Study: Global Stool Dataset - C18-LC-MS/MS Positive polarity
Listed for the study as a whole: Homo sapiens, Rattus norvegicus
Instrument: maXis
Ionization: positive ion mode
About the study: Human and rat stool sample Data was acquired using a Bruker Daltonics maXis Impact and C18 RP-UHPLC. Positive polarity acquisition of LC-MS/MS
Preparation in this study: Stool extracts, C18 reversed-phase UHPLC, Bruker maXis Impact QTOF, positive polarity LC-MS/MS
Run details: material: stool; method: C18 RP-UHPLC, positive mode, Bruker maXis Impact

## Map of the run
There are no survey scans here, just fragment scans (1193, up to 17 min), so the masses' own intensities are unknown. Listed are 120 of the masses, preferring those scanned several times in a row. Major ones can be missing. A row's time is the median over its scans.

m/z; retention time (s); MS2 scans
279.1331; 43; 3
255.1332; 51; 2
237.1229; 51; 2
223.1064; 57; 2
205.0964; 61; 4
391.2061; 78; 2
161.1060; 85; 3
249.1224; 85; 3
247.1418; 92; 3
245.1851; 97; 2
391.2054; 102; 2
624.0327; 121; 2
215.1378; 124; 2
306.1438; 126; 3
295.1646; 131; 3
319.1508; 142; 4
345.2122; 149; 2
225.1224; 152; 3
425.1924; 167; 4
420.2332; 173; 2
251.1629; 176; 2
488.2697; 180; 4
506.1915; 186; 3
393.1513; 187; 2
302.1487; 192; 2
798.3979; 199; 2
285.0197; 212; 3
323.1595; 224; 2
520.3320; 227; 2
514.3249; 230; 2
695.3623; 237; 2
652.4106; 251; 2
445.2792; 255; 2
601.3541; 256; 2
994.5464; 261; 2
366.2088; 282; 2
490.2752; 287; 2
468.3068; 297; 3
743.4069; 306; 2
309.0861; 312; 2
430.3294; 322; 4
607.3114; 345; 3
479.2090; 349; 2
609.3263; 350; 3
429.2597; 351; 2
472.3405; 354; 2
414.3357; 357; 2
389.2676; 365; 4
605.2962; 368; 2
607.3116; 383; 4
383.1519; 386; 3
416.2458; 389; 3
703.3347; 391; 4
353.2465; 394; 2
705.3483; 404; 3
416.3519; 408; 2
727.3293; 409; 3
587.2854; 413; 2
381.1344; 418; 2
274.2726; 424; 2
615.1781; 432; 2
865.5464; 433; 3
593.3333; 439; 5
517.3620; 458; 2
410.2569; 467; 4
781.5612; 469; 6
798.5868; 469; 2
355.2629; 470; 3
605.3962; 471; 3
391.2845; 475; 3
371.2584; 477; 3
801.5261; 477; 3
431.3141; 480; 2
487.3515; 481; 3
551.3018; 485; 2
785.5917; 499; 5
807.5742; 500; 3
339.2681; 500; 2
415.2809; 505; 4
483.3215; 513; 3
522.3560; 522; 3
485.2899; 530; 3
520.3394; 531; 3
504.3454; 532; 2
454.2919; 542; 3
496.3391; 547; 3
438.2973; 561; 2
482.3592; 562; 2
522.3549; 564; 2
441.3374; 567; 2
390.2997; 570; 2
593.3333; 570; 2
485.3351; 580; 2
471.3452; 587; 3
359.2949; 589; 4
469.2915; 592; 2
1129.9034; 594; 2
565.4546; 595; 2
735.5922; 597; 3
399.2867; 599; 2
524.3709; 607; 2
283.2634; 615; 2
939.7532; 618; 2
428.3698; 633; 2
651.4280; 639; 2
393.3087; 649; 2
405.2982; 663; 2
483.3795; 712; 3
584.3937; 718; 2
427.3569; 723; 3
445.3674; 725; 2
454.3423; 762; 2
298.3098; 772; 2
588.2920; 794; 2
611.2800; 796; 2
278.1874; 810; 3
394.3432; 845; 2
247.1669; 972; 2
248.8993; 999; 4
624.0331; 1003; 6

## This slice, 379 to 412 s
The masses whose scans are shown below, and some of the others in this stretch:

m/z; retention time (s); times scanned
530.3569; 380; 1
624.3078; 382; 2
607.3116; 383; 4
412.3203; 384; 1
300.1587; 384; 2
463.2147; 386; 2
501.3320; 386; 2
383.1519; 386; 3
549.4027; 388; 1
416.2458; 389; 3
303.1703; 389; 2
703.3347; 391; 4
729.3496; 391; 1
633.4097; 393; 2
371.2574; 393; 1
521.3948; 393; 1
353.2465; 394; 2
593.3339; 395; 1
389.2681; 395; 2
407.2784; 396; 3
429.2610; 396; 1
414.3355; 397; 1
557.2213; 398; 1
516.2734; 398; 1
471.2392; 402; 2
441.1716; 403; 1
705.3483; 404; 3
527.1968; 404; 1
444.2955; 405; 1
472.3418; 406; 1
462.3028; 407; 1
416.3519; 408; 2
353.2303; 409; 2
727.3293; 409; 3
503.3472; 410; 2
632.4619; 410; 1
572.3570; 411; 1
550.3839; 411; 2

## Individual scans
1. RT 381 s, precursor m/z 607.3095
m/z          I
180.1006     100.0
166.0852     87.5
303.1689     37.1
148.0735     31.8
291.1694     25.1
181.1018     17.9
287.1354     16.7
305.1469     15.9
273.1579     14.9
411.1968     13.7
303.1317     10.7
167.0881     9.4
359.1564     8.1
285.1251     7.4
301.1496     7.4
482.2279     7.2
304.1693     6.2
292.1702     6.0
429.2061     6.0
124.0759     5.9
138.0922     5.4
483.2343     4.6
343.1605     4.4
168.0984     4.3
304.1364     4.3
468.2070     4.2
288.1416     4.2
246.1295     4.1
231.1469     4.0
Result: C33H43N4O7+; most likely C33H42N4O7 as [M+H]+. No structure assigned. (p = 0.92). Likely class: Tetrapyrroles and derivatives.
Peaks:
- m/z 124.0759 C7H10NO+
- m/z 148.0735 C7H8N4+•
- m/z 166.0852 C9H12NO2+
- m/z 180.1006 C10H14NO2+
- m/z 231.1469 C14H19N2O+
- m/z 273.1579 C16H21N2O2+
- m/z 285.1251 C21H17O+
- m/z 287.1354 C13H21NO6+•
- m/z 291.1694 C16H23N2O3+
- m/z 301.1496 C12H21N4O5+
- m/z 303.1317 C16H19N2O4+
- m/z 303.1689 C17H23N2O3+
- m/z 305.1469 C16H21N2O4+
- m/z 343.1605 C14H23N4O6+
- m/z 359.1564 C19H23N2O5+
- m/z 483.2343 C28H35O7+

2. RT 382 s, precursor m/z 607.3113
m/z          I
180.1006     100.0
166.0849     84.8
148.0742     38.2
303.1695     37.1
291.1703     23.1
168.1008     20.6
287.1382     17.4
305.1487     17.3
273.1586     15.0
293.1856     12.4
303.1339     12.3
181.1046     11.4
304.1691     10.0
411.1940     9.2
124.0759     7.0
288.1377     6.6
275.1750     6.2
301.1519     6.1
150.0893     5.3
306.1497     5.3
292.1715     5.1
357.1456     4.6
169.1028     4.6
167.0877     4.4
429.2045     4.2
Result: C33H43N4O7+; most likely C33H42N4O7 as [M+H]+. No structure assigned. (p = 0.93). Likely class: Tetrapyrroles and derivatives.
Peaks:
- m/z 124.0759 C7H10NO+
- m/z 148.0742 C9H10NO+
- m/z 166.0849 C9H12NO2+
- m/z 168.1008 C9H14NO2+
- m/z 180.1006 C10H14NO2+
- m/z 273.1586 C16H21N2O2+
- m/z 275.1750 C16H23N2O2+
- m/z 287.1382 C16H19N2O3+
- m/z 288.1377 C20H18NO+
- m/z 291.1703 C16H23N2O3+
- m/z 293.1856 C16H25N2O3+
- m/z 301.1519 C17H21N2O3+
- m/z 303.1339 C16H19N2O4+
- m/z 303.1695 C17H23N2O3+
- m/z 304.1691 C21H22NO+
- m/z 305.1487 C16H21N2O4+
- m/z 357.1456 C24H21O3+
- m/z 411.1940 C28H27O3+
- m/z 429.2045 C28H29O4+

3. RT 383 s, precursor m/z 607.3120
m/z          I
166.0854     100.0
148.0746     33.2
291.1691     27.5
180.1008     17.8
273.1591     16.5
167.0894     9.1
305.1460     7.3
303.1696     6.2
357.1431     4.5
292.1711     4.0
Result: C33H43N4O7+; most likely C33H42N4O7 as [M+H]+. No structure assigned. (p = 0.72). Likely class: Tetrapyrroles and derivatives.
Peaks:
- m/z 148.0746 C9H10NO+
- m/z 166.0854 C9H12NO2+
- m/z 180.1008 C10H14NO2+
- m/z 273.1591 C16H21N2O2+
- m/z 291.1691 C16H23N2O3+
- m/z 303.1696 C17H23N2O3+
- m/z 357.1431 C19H21N2O5+

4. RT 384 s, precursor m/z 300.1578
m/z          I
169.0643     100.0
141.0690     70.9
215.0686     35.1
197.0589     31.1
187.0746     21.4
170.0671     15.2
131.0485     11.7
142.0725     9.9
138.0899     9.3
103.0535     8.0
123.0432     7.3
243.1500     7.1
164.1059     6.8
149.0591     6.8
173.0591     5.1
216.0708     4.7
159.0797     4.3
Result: Ion formula C18H22NO3+; adduct and structure open. (p = 1.00).
Peaks:
- m/z 103.0535 C8H7+
- m/z 123.0432 C7H7O2+
- m/z 131.0485 C9H7O+
- m/z 138.0899 C8H12NO+
- m/z 141.0690 C11H9+
- m/z 149.0591 C9H9O2+
- m/z 159.0797 C11H11O+
- m/z 164.1059 C10H14NO+
- m/z 169.0643 C12H9O+
- m/z 173.0591 C11H9O2+
- m/z 187.0746 C12H11O2+
- m/z 197.0589 C13H9O2+
- m/z 215.0686 C13H11O3+ (loss of C5H11N)

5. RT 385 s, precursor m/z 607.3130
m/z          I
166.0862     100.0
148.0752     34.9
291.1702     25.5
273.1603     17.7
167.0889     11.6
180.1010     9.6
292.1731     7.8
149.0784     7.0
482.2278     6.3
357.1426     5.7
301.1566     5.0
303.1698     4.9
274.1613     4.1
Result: C33H43N4O7+; most likely C33H42N4O7 as [M+H]+. No structure assigned. (p = 0.72). Likely class: Tetrapyrroles and derivatives.
Peaks:
- m/z 148.0752 C9H10NO+
- m/z 166.0862 C9H12NO2+
- m/z 180.1010 C10H14NO2+
- m/z 291.1702 C16H23N2O3+
- m/z 301.1566 C22H21O+
- m/z 303.1698 C17H23N2O3+
- m/z 357.1426 C19H21N2O5+

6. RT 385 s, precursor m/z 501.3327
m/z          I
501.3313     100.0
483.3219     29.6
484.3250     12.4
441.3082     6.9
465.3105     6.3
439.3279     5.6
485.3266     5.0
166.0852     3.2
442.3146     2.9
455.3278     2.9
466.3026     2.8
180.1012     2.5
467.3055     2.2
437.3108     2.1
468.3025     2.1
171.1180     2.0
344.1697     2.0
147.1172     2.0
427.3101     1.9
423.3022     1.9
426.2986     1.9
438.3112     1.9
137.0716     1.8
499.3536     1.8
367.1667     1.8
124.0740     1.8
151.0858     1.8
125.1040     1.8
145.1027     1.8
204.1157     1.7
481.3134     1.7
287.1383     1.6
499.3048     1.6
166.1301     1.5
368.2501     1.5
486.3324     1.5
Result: Neutral losses: H2O to 483.3219, 2 H2O to 465.3105, C2H4O2 to 441.3082.

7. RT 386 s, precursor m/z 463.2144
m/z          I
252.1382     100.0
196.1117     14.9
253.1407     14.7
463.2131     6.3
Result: [M+H]+ of C28H31ClN2O2: desmethyl loperamide, CNC(=O)C(CCN1CCC(O)(c2ccc(Cl)cc2)CC1)(c1ccccc1)c1ccccc1. (p = 0.99). Likely class: Benzene and substituted derivatives.
Peaks:
- m/z 196.1117 C14H14N+
- m/z 252.1382 C17H18NO+ (piece *CCC(C(=O)NC)(c1ccccc1)c1ccccc1)
- m/z 463.2131 precursor
Possible structures for C28H31ClN2O2 [M+H]+ (probability):
- desmethyl loperamide, CNC(=O)C(CCN1CCC(O)(c2ccc(Cl)cc2)CC1)(c1ccccc1)c1ccccc1 (0.99)
- something else (0.01)

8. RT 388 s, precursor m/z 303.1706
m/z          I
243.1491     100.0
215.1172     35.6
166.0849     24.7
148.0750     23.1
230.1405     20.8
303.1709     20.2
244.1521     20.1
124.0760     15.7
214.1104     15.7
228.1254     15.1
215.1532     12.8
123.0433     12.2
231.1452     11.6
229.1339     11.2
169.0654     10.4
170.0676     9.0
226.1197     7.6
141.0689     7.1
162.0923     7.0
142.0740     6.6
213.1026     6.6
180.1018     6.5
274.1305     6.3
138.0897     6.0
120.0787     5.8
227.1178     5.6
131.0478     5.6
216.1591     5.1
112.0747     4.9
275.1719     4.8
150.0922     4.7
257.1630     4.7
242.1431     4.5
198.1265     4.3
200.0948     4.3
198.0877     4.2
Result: Tentatively CCC1=C(C)C(=O)NC1=Cc1[nH]c(C)c(CCC(=O)O)c1C or a related isomer (C17H22N2O3, [M+H]+). (p = 0.51). Likely class: Tetrapyrroles and derivatives.
Peaks:
- m/z 112.0747 C6H10NO+
- m/z 123.0433 C7H7O2+
- m/z 124.0760 C7H10NO+
- m/z 131.0478 C9H7O+
- m/z 138.0897 C8H12NO+
- m/z 141.0689 C11H9+
- m/z 148.0750 C9H10NO+
- m/z 166.0849 C9H12NO2+
- m/z 180.1018 C10H14NO2+
- m/z 198.1265 C14H16N+
- m/z 215.1172 C13H15N2O+ (loss of C4H8O2)
- m/z 215.1532 C14H19N2+ (loss of C3H4O3)
- m/z 227.1178 C14H15N2O+ (loss of C3H8O2)
- m/z 228.1254 C14H16N2O+•
- m/z 230.1405 C14H18N2O+•
- m/z 243.1491 C15H19N2O+ (loss of C2H4O2)
- m/z 257.1630 C16H21N2O+ (loss of CH2O2)
- m/z 303.1709 precursor
Possible structures for C17H22N2O3 [M+H]+ (probability):
- CCC1=C(C)C(=O)NC1=Cc1[nH]c(C)c(CCC(=O)O)c1C (0.10)
- CCC1=C(CC)C(=Cc2[nH]cc(CCC(=O)O)c2C)NC1=O (0.04)
- CCC1=C(C)C(=O)NC1=Cc1cc(C)c(CCCC(=O)O)[nH]1 (0.03)
- something else (0.83)

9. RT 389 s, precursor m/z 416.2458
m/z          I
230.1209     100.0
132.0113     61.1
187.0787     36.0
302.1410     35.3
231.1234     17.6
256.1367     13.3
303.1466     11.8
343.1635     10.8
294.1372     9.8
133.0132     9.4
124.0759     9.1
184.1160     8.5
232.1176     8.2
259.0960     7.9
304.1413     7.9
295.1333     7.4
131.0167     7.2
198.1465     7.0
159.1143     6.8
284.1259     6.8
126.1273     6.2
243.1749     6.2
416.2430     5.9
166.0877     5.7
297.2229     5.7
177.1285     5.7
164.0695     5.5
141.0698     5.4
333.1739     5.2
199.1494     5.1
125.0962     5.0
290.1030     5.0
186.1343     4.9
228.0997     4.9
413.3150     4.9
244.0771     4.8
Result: Small ions: 141.0698 C11H9+, 126.1273 C8H16N+, 124.0759 C7H10NO+.

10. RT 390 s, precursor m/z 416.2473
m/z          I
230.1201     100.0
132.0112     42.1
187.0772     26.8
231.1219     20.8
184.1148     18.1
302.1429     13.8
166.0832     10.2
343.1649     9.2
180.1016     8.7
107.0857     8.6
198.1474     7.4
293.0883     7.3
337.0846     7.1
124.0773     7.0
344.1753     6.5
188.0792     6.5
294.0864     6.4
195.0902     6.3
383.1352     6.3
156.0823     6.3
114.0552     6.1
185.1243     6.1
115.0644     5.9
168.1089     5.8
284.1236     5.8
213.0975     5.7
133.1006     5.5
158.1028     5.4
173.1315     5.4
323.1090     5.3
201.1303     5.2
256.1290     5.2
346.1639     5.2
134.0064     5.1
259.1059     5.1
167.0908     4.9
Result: Small ions: 173.1315 C13H17+, 133.1006 C10H13+, 114.0552 C5H8NO2+, 107.0857 C8H11+. Ranked ion formulas (unconfirmed): C21H38NO5S+ 0.08.

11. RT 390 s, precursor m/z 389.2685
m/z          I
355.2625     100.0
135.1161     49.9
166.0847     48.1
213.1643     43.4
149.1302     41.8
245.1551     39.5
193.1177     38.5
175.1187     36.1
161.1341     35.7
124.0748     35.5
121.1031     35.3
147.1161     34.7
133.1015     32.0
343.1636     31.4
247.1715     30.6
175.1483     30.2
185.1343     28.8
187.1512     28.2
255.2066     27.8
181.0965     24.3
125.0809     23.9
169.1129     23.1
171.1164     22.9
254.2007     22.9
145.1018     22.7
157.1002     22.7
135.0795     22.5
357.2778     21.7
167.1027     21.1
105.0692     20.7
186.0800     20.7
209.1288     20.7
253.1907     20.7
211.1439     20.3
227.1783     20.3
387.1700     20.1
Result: Ion formula C24H37O4+; adduct and structure open. Much of the strong signal is not assigned to this ion.

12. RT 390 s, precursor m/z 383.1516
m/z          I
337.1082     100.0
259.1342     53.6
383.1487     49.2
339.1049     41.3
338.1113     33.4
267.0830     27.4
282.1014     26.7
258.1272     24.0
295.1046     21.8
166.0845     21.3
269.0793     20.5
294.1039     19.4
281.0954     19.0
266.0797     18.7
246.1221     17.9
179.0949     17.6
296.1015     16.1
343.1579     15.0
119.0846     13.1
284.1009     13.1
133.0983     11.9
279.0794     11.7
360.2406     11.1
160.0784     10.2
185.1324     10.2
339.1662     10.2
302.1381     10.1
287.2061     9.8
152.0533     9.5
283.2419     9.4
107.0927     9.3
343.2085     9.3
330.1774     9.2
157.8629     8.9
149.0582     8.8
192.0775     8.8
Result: C22H24ClN2O2+; most likely C22H23ClN2O2 as [M+H]+. No structure assigned. (p = 0.99). Likely class: Benzazepines.
Peaks:
- m/z 119.0846 C9H11+
- m/z 149.0582 C9H9O2+
- m/z 166.0845 C9H12NO2+
- m/z 185.1324 C14H17+
- m/z 192.0775 C8H15ClNO2+
- m/z 258.1272 C19H16N+
- m/z 259.1342 C19H17N+•
- m/z 266.0797 C13H15ClN2O2+•
- m/z 279.0794 C18H14ClN+•
- m/z 281.0954 C18H16ClN+•
- m/z 282.1014 C18H17ClN+
- m/z 294.1039 C19H17ClN+ (loss of C3H7NO2)
- m/z 302.1381 C20H18N2O+•
- m/z 337.1082 C20H18ClN2O+ (loss of C2H6O)
- m/z 383.1487 precursor
Possible structures for C22H23ClN2O2 [M+H]+ (probability):
- CCOC(=O)N1CC=C(C2c3ccc(Cl)cc3CCc3cccnc32)CC1 (0.12)
- something else (0.88)

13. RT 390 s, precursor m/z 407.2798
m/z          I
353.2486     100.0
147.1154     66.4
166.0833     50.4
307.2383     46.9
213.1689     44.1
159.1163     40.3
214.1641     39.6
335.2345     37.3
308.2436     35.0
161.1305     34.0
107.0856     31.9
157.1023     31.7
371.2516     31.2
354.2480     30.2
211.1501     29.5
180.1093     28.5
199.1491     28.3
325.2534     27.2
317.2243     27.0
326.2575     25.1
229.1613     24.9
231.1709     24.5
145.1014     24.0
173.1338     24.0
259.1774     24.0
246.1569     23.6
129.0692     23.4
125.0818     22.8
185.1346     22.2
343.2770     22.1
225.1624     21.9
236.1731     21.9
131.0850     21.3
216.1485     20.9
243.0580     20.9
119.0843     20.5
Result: Ion formula C24H39O5+; adduct and structure open.

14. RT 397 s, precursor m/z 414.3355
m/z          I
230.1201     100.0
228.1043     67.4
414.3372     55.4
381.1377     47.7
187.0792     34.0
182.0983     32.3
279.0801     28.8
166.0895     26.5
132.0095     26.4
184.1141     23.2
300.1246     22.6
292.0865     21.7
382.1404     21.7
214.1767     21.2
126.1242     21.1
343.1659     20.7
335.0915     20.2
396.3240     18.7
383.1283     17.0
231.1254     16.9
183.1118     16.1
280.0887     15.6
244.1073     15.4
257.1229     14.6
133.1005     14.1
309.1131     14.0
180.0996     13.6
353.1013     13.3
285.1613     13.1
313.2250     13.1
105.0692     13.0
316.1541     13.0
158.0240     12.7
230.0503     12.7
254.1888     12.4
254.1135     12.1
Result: Tentative composition C27H44NO2+. Much of the strong signal is not assigned to this ion.

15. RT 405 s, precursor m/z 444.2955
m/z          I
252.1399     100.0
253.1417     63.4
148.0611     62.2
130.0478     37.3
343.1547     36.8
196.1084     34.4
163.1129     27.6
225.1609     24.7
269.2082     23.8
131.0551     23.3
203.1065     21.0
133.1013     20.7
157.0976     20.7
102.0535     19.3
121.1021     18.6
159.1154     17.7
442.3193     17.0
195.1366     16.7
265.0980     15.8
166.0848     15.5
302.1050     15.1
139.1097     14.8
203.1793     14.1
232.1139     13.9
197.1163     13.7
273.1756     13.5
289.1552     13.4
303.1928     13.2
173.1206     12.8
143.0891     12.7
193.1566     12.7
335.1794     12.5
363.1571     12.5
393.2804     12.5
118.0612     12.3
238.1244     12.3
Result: Tentative composition C23H42NO7+.

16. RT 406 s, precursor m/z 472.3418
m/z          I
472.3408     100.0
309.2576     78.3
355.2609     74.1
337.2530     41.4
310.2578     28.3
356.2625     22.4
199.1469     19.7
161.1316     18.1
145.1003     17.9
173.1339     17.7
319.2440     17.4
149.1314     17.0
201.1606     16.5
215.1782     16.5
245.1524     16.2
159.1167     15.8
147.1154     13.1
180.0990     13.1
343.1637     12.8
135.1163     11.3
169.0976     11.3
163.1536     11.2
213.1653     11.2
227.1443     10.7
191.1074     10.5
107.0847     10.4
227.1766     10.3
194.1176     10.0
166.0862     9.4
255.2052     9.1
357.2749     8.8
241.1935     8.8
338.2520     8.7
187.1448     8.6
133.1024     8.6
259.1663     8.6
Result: Tentative composition C29H46NO4+. (p = 0.86).
Peaks:
- m/z 107.0847 C8H11+
- m/z 135.1163 C10H15+
- m/z 145.1003 C11H13+
- m/z 147.1154 C11H15+
- m/z 149.1314 C11H17+
- m/z 159.1167 C12H15+
- m/z 161.1316 C12H17+
- m/z 166.0862 C9H12NO2+
- m/z 194.1176 C11H16NO2+
- m/z 199.1469 C15H19+
- m/z 215.1782 C16H23+
- m/z 241.1935 C18H25+
- m/z 245.1524 C16H21O2+
- m/z 309.2576 C23H33+
- m/z 355.2609 C24H35O2+
- m/z 357.2749 C24H37O2+
- m/z 472.3408 precursor

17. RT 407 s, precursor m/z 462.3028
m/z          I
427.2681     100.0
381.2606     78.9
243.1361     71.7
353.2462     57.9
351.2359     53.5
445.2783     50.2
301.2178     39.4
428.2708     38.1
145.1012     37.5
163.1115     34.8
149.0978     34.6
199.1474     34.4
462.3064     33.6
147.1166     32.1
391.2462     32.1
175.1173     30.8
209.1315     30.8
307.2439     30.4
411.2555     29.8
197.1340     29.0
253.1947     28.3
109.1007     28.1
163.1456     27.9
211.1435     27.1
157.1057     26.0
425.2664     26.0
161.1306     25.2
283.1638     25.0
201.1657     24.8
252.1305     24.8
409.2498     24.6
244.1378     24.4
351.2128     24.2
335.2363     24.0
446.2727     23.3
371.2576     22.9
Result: Small ions: 163.1115 C11H15O+, 147.1166 C11H15+, 145.1012 C11H13+, 109.1007 C8H13+.

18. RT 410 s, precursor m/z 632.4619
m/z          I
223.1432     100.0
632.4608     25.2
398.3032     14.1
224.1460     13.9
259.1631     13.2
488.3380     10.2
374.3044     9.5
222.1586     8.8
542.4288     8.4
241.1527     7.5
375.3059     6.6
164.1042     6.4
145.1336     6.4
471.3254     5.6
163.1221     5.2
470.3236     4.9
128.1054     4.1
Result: Small ions: 163.1221 C10H15N2+, 145.1336 C7H17N2O+.

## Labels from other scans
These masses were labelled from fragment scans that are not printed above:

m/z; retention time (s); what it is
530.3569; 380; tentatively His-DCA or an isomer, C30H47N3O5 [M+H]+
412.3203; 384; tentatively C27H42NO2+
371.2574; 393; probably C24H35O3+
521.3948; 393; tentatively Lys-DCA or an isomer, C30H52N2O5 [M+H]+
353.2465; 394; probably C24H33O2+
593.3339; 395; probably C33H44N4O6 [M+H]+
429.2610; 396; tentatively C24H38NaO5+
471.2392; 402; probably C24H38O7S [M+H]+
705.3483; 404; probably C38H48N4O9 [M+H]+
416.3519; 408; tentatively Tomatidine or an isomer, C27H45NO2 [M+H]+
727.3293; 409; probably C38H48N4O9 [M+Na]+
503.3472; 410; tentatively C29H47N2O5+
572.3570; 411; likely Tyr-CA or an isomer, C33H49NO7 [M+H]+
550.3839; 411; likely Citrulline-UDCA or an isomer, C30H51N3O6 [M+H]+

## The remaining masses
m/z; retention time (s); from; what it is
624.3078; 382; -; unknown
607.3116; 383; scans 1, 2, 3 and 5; probably C33H42N4O7 [M+H]+
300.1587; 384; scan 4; C18H22NO3+
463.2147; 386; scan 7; desmethyl loperamide, C28H31ClN2O2 [M+H]+
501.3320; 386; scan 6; unknown
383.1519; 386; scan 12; probably C22H23ClN2O2 [M+H]+
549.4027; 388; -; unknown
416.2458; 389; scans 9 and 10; unknown
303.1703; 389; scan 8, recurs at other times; tentatively CCC1=C(C)C(=O)NC1=Cc1[nH]c(C)c(CCC(=O)O)c1C or an isomer, C17H22N2O3 [M+H]+ (perhaps background, or a peak's tail)
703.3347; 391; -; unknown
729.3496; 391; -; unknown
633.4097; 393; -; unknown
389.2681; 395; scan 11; probably C24H37O4+ (the spectrum may be mixed)
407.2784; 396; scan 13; probably C24H39O5+
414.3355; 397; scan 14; tentatively C27H44NO2+ (the spectrum may be mixed)
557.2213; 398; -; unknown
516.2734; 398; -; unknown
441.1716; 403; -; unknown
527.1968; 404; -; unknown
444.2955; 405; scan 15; tentatively C23H42NO7+
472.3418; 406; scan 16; tentatively C29H46NO4+
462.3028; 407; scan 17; unknown
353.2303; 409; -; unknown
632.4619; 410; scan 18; unknown